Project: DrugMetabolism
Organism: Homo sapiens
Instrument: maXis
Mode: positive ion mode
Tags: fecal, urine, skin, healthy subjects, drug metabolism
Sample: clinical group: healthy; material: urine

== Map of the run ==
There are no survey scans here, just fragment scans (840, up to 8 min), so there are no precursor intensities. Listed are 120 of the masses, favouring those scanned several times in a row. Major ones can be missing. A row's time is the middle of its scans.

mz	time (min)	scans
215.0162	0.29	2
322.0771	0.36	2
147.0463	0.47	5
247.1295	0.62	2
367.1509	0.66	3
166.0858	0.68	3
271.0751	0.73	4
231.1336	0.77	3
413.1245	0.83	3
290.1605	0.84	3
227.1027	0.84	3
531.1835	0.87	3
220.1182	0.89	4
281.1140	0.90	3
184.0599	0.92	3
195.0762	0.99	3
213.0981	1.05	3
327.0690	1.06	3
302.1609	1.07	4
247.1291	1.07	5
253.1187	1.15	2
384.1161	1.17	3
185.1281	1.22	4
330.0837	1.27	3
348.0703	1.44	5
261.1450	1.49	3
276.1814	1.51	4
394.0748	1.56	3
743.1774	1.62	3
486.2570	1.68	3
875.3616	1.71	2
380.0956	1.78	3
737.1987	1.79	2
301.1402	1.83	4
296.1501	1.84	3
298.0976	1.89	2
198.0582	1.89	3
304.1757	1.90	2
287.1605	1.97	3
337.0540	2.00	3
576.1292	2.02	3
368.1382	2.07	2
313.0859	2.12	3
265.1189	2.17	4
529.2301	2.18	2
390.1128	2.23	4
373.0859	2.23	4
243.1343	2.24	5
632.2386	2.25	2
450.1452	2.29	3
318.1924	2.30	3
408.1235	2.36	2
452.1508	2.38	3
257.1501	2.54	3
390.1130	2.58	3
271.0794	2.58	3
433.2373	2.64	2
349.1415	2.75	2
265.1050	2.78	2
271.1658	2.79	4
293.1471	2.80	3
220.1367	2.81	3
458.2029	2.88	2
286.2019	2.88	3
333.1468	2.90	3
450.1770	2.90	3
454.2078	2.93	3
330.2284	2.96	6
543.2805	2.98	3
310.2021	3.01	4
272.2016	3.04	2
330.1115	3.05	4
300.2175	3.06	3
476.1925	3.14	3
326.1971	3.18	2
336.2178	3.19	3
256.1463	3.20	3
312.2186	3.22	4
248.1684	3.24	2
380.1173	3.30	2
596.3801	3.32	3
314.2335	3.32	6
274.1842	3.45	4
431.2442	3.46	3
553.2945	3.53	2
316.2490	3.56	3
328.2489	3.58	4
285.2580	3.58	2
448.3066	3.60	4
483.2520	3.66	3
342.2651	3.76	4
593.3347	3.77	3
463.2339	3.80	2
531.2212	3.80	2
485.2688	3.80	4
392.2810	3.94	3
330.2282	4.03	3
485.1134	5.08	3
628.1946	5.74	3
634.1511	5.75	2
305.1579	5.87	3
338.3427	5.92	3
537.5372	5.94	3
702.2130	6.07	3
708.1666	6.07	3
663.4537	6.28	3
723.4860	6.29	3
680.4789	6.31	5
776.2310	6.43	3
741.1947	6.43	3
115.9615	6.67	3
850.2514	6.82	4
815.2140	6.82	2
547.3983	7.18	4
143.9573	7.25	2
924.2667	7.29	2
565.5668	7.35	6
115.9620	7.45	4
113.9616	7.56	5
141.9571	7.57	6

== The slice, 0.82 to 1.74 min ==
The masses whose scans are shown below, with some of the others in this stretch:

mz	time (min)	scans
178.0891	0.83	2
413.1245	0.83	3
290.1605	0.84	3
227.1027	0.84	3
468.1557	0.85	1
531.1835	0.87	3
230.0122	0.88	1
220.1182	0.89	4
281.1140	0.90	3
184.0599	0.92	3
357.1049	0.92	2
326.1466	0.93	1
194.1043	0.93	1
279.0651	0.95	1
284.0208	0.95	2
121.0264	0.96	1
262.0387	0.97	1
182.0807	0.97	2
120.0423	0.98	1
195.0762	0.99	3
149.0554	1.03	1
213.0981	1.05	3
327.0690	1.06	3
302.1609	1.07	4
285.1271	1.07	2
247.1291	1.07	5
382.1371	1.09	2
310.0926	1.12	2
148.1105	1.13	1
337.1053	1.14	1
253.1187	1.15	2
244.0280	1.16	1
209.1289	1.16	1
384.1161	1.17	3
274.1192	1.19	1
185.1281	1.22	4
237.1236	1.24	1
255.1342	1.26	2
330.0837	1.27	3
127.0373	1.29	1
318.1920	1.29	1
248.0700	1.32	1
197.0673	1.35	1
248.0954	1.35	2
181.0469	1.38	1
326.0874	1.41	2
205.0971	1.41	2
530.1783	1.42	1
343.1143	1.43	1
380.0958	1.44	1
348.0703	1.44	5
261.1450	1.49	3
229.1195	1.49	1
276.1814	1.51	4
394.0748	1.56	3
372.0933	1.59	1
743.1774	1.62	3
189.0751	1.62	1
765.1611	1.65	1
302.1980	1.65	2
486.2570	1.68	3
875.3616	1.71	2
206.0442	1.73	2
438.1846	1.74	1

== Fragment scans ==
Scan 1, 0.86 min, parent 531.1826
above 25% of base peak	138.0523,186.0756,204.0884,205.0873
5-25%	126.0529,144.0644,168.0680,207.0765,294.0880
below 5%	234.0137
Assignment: Best ion formula, uncertain: C22H31N2O13+.
Peak formulas, by exact mass:
  144.0644: C6H10NO3+
  186.0756: C8H12NO4+
  204.0884: C11H12N2O2+•
  205.0873: C15H11N+•

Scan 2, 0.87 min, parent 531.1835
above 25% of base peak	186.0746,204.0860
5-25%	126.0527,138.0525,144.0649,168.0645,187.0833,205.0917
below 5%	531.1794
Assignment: Best ion formula, uncertain: C22H31N2O13+.
Peak formulas, by exact mass:
  144.0649: C6H10NO3+
  168.0645: C8H10NO3+
  186.0746: C8H12NO4+
  204.0860: C8H14NO5+
  531.1794: precursor

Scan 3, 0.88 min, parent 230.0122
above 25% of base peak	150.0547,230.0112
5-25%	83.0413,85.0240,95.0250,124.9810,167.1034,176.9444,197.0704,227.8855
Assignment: Best ion formula, uncertain: C8H8NO5S+. A better scan would help confirm this.
Peak formulas, by exact mass:
  150.0547: C8H8NO2+ (SO3 lost)
  230.0112: precursor

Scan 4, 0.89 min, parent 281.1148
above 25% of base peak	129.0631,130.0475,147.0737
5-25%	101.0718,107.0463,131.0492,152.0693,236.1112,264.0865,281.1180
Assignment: Best ion formula, uncertain: C13H17N2O5+. A better scan would help confirm this. Some main peaks are unassigned, so the spectrum may be mixed.

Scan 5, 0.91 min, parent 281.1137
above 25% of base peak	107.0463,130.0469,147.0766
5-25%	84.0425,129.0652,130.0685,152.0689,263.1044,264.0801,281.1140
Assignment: Composition C13H17N2O5+; not identified further. A better scan would help confirm this.

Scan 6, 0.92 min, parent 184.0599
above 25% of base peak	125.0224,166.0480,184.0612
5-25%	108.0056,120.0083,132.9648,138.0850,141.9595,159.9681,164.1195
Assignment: Precursor loses H2O to 166.0480. Ranked ion formulas (unconfirmed): C8H10NO4+, score 0.84. Top candidate: [M+H]+ of C8H9NO4. If C8H10NO4+: assigned product ions: 166.0480 C8H8NO3+, 125.0224 C6H5O3+.

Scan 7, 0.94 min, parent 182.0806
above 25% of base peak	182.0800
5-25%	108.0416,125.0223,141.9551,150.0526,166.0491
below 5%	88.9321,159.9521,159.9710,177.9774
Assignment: Precursor loses CH4O to 150.0526. Low-mass fragments fit 125.0223 C6H5O3+.

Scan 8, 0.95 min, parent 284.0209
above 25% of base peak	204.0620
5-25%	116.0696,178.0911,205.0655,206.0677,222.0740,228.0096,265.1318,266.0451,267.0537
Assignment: Precursor loses SO3 to 204.0620.

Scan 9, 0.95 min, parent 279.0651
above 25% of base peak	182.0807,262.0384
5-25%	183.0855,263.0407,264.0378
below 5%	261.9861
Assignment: Ranked ion formulas (unconfirmed): C11H17Cl2N2O2+, score 0.11.

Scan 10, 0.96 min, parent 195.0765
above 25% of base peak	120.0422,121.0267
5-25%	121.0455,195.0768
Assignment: Composition C9H11N2O3+; not identified further. A better scan would help confirm this. Some main peaks are unassigned, so the spectrum may be mixed.

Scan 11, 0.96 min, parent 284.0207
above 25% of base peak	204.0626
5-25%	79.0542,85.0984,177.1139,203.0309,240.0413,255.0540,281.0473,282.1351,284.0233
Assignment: Precursor loses SO3 to 204.0626. Low-mass fragments fit 79.0542 C6H7+.

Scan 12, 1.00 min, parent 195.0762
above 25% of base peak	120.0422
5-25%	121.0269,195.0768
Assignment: Composition C9H11N2O3+; not identified further. A better scan would help confirm this. Some main peaks are unassigned, so the spectrum may be mixed.

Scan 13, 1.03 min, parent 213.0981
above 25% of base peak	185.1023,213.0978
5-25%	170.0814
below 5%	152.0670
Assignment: [M+H]+ of C8H12N4O3; best candidate, uncertain: CN(C=O)c1c(N)n(C)c(=O)n(C)c1=O. A better scan would help confirm this.
Peak formulas, by exact mass:
  185.1023: C7H13N4O2+ (CO lost)
  213.0978: precursor
Possible structures for C8H12N4O3 [M+H]+ (probability):
  CN(C=O)c1c(N)n(C)c(=O)n(C)c1=O, p=0.67
  none of these, p=0.33

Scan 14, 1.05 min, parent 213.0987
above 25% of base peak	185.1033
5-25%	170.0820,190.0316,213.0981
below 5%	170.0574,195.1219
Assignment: Best ion formula, uncertain: C8H13N4O3+. A better scan would help confirm this.

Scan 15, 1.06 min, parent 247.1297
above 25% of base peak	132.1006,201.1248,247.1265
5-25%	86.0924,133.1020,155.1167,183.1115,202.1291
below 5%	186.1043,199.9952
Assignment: Composition C10H19N2O5+; not identified further. A better scan would help confirm this.

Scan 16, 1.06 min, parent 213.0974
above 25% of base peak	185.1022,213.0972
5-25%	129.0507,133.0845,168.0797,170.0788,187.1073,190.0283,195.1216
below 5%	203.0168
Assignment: [M+H]+ of C8H12N4O3; best candidate, uncertain: CN(C=O)c1c(N)n(C)c(=O)n(C)c1=O. A better scan would help confirm this.
Peak formulas, by exact mass:
  170.0788: C6H10N4O2+•
  185.1022: C7H13N4O2+ (CO lost)
  213.0972: precursor
Possible structures for C8H12N4O3 [M+H]+ (probability):
  CN(C=O)c1c(N)n(C)c(=O)n(C)c1=O, p=0.66
  none of these, p=0.34

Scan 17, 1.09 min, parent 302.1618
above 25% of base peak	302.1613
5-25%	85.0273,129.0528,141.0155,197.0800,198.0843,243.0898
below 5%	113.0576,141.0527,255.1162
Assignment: Low-mass fragments fit 85.0273 C4H5O2+.

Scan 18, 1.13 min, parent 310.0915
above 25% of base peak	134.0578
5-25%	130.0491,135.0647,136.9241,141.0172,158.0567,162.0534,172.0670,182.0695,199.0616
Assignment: Best ion formula, uncertain: C14H16NO7+.

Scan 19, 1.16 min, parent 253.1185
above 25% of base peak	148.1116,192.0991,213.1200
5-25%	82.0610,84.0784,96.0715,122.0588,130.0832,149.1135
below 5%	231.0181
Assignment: Likely formula C12H16N2O4 ([M+H]+, ion C12H17N2O4+). A better scan would help confirm this.
Peak formulas, by exact mass:
  122.0588: C7H8NO+
  148.1116: C10H14N+

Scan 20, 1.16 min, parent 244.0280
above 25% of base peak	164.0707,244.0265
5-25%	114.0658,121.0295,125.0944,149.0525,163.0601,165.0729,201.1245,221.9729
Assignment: Composition C9H10NO5S+; not identified further. A better scan would help confirm this.

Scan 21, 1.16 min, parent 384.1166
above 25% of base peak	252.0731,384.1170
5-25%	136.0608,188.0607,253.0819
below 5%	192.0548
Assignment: Precursor loses C5H8O4 to 252.0731. Low-mass fragments fit 136.0608 C5H6N5+. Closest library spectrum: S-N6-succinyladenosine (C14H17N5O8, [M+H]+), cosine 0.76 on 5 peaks; too weak to name it.

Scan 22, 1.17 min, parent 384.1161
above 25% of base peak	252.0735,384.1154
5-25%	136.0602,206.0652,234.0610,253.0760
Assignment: Level 2: S-N6-succinyladenosine | C14H17N5O8 | [M+H]+ | O=C(O)CC(Nc1ncnc2c1ncn2C1OC(CO)C(O)C1O)C(=O)O.
Peak formulas, by exact mass:
  234.0610: C9H8N5O3+
  384.1154: precursor

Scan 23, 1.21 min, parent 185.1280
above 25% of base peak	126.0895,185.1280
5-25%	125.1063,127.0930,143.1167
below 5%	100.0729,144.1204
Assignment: [M+H]+ of C9H16N2O2, probably N-[3-(2-oxopyrrolidin-1-yl)propyl]acetamide, CC(=O)NCCCN1CCCC1=O. A better scan would help confirm this.
Peak formulas, by exact mass:
  125.1063: C7H13N2+ (C2H4O2 lost)
  126.0895: C7H12NO+ from *CCCN1CCCC1=O
  143.1167: C7H15N2O+ (C2H2O lost)
  185.1280: precursor
Possible structures for C9H16N2O2 [M+H]+ (probability):
  N-[3-(2-oxopyrrolidin-1-yl)propyl]acetamide, CC(=O)NCCCN1CCCC1=O, p=0.72
  none of these, p=0.28

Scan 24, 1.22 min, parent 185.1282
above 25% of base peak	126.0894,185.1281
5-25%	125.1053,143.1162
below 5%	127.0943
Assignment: Best ion formula, uncertain: C9H17N2O2+. A better scan would help confirm this.
Peak formulas, by exact mass:
  126.0894: C7H12NO+ (C2H5NO lost)
  143.1162: C7H15N2O+ (C2H2O lost)
  185.1281: precursor
Possible structures for C9H16N2O2 [M+H]+ (probability):
  N-[3-(2-oxopyrrolidin-1-yl)propyl]acetamide, CC(=O)NCCCN1CCCC1=O, p=0.37
  none of these, p=0.63

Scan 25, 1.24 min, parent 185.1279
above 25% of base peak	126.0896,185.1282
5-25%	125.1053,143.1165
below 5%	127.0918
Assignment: [M+H]+ of C9H16N2O2, probably N-[3-(2-oxopyrrolidin-1-yl)propyl]acetamide, CC(=O)NCCCN1CCCC1=O.
Peak formulas, by exact mass:
  126.0896: C7H12NO+ from *CCCN1CCCC1=O
  143.1165: C7H15N2O+ (C2H2O lost)
  185.1282: precursor
Possible structures for C9H16N2O2 [M+H]+ (probability):
  N-[3-(2-oxopyrrolidin-1-yl)propyl]acetamide, CC(=O)NCCCN1CCCC1=O, p=0.77
  none of these, p=0.23

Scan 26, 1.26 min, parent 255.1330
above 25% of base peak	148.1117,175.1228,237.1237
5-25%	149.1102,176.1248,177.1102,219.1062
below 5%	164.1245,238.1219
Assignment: Composition C12H19N2O4+; not identified further. A better scan would help confirm this.

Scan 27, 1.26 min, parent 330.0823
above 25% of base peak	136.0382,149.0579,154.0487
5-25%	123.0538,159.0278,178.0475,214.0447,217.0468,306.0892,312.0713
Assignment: Best ion formula, uncertain: C13H16NO9+.
Peak formulas, by exact mass:
  136.0382: C7H6NO2+
  149.0579: C9H9O2+
  154.0487: C7H8NO3+
  159.0278: C6H7O5+
  178.0475: C9H8NO3+
Possible structures for C13H15NO9 [M+H]+ (probability):
  Nc1ccc(C(=O)O)c(OC2OC(C(=O)O)C(O)C(O)C2O)c1, p=0.10
  none of these, p=0.90

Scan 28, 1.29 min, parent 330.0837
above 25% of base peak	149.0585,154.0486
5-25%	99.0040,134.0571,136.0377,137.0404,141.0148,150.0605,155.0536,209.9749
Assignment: Best ion formula, uncertain: C13H16NO9+. A better scan would help confirm this.
Peak formulas, by exact mass:
  136.0377: C7H6NO2+
  149.0585: C9H9O2+
  154.0486: C7H8NO3+

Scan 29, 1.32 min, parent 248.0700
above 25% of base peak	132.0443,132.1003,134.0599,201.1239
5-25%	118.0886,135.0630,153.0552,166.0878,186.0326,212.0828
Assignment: No annotation.

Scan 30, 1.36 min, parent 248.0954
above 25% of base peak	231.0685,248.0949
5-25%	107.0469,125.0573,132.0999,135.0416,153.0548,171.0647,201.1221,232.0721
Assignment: Best ion formula, uncertain: C10H18NO4S+. A better scan would help confirm this.

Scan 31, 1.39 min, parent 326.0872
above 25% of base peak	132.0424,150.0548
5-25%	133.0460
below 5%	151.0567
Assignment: Best ion formula, uncertain: C14H16NO8+.
Peak formulas, by exact mass:
  132.0424: C8H6NO+

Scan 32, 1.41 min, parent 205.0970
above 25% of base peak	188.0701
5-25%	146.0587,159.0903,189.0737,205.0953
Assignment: [M+H]+, C11H12N2O2, NC(Cc1c[nH]c2ccccc12)C(=O)O, Tryptophan [level 2] The spectrum does not separate it from O=C(O)CNCc1c[nH]c2ccccc12.
Peak formulas, by exact mass:
  146.0587: C9H8NO+ (C2H5NO lost)
  159.0903: C10H11N2+ (CH2O2 lost)
  188.0701: C11H10NO2+ (NH3 lost)
  205.0953: precursor

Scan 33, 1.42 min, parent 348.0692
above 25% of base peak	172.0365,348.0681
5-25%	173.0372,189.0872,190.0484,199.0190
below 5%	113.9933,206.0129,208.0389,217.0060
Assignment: Likely formula C14H15NO8 ([M+Na]+, ion C14H15NNaO8+). This ion alone may not settle the call.
Peak formulas, by exact mass:
  172.0365: C8H7NNaO2+
  190.0484: C10H8NO3+
  199.0190: C6H8NaO6+
  348.0681: precursor

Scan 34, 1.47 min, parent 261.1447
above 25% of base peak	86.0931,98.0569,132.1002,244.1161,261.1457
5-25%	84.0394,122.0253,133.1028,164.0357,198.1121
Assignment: Precursor loses NH3 to 244.1161, C5H7NO3 to 132.1002.

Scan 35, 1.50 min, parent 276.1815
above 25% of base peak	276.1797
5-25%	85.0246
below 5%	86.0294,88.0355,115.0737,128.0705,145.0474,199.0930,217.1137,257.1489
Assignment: Best ion formula, uncertain: C13H26NO5+. A better scan would help confirm this.

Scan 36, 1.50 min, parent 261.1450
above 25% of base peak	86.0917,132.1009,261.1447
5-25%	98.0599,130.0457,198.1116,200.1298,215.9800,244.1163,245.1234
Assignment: Precursor loses C5H7NO3 to 132.1009. Low-mass fragments fit 132.1009 C6H14NO2+, 98.0599 C5H8NO+.

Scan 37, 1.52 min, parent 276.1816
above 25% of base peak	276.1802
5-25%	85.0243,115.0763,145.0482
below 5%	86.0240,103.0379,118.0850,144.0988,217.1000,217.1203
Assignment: Unassigned.

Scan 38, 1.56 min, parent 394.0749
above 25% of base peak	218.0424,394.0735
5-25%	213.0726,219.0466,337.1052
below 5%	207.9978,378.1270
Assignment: Likely formula C15H17NO10 ([M+Na]+, ion C15H17NNaO10+). A better scan would help confirm this.
Peak formulas, by exact mass:
  218.0424: C11H8NO4+
  394.0735: precursor
Possible structures for C15H17NO10 [M+Na]+ (probability):
  O=C(O)CNC(=O)c1ccccc1OC1OC(C(=O)O)C(O)C(O)C1O, p=0.18
  salicyluric beta-glucuronide, O=C(CNC(=O)c1ccccc1O)OC1OC(C(=O)O)C(O)C(O)C1O, p=0.03
  none of these, p=0.79

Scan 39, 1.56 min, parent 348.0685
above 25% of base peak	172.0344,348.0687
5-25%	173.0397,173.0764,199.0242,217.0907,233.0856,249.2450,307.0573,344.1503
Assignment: Precursor loses C6H8O6 to 172.0344.

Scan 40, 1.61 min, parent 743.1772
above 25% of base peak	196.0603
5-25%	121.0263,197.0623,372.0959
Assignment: Best ion formula, uncertain: C30H35N2O20+. This ion alone may not settle the call.

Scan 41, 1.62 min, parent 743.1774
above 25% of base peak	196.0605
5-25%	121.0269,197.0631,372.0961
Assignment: Best ion formula, uncertain: C30H35N2O20+. This ion alone may not settle the call.

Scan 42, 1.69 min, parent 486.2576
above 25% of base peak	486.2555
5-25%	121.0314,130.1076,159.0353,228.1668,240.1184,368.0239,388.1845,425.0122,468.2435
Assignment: Precursor loses H2O to 468.2435.

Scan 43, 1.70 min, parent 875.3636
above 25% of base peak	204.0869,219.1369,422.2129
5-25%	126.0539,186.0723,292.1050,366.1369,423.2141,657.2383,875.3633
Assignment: Best ion formula, uncertain: C34H59N4O22+.
Peak formulas, by exact mass:
  126.0539: C6H8NO2+
  204.0869: C11H12N2O2+•
  219.1369: C14H19O2+
  292.1050: C17H14N3O2+
  366.1369: C14H24NO10+
  875.3633: precursor

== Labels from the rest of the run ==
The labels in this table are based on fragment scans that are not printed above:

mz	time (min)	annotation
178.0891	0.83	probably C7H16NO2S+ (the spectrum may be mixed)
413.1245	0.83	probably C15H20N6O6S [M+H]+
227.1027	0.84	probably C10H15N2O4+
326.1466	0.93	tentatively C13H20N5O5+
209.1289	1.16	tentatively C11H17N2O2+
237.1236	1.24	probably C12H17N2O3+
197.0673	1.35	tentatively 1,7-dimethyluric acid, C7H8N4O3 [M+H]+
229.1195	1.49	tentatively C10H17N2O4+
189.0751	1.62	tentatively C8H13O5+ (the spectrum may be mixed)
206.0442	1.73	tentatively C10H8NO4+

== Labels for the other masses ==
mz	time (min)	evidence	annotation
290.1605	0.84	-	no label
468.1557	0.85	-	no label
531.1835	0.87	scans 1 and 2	tentatively C22H31N2O13+
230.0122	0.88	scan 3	tentatively C8H8NO5S+
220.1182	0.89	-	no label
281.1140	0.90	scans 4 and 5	tentatively C13H17N2O5+ (the spectrum may be mixed)
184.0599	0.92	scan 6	no label
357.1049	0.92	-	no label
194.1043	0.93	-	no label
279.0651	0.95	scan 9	no label
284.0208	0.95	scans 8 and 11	no label
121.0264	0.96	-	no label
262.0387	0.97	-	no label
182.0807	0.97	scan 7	no label
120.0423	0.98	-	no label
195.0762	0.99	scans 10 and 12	probably C9H11N2O3+ (the spectrum may be mixed)
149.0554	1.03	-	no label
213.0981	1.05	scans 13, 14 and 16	tentatively CN(C=O)c1c(N)n(C)c(=O)n(C)c1=O, C8H12N4O3 [M+H]+
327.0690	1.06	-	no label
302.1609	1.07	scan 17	no label
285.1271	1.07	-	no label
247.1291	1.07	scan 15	probably C10H19N2O5+
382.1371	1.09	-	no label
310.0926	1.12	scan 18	tentatively C14H16NO7+
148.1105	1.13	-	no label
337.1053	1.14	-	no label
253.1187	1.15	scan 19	probably C12H16N2O4 [M+H]+
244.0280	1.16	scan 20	probably C9H10NO5S+
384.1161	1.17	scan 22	putatively S-N6-succinyladenosine, C14H17N5O8 [M+H]+
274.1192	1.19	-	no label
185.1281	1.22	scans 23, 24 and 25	likely N-[3-(2-oxopyrrolidin-1-yl)propyl]acetamide, C9H16N2O2 [M+H]+
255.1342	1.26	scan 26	probably C12H19N2O4+
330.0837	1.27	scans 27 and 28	tentatively C13H16NO9+
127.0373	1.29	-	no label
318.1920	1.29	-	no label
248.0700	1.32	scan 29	no label
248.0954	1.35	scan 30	tentatively C10H18NO4S+
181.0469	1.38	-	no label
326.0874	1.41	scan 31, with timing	probably [M+H]+ of the molecule that gives 348.0703 (C14H15NO8)
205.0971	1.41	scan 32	putatively Tryptophan or an isomer, C11H12N2O2 [M+H]+
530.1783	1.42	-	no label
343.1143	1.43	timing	probably [M+NH4]+ of the molecule that gives 348.0703 (C14H15NO8)
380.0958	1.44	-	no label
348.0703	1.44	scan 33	probably C14H15NO8 [M+Na]+
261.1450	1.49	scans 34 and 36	no label
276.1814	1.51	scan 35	tentatively C13H26NO5+
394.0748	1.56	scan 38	probably C15H17NO10 [M+Na]+
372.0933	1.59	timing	probably [M+H]+ of the molecule that gives 394.0748 (C15H17NO10)
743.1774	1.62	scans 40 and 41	tentatively C30H35N2O20+
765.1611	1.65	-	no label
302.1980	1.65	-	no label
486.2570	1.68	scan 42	no label
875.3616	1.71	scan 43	tentatively C34H59N4O22+
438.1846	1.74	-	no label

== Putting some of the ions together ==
- At 1.44 min, 3 masses probably come from one molecule, C14H15NO8: 348.0703 [M+Na]+, 326.0874 [M+H]+ and 343.1143 [M+NH4]+.
- At 1.56 min, 2 masses probably come from one molecule, C15H17NO10: 394.0748 [M+Na]+ and 372.0933 [M+H]+.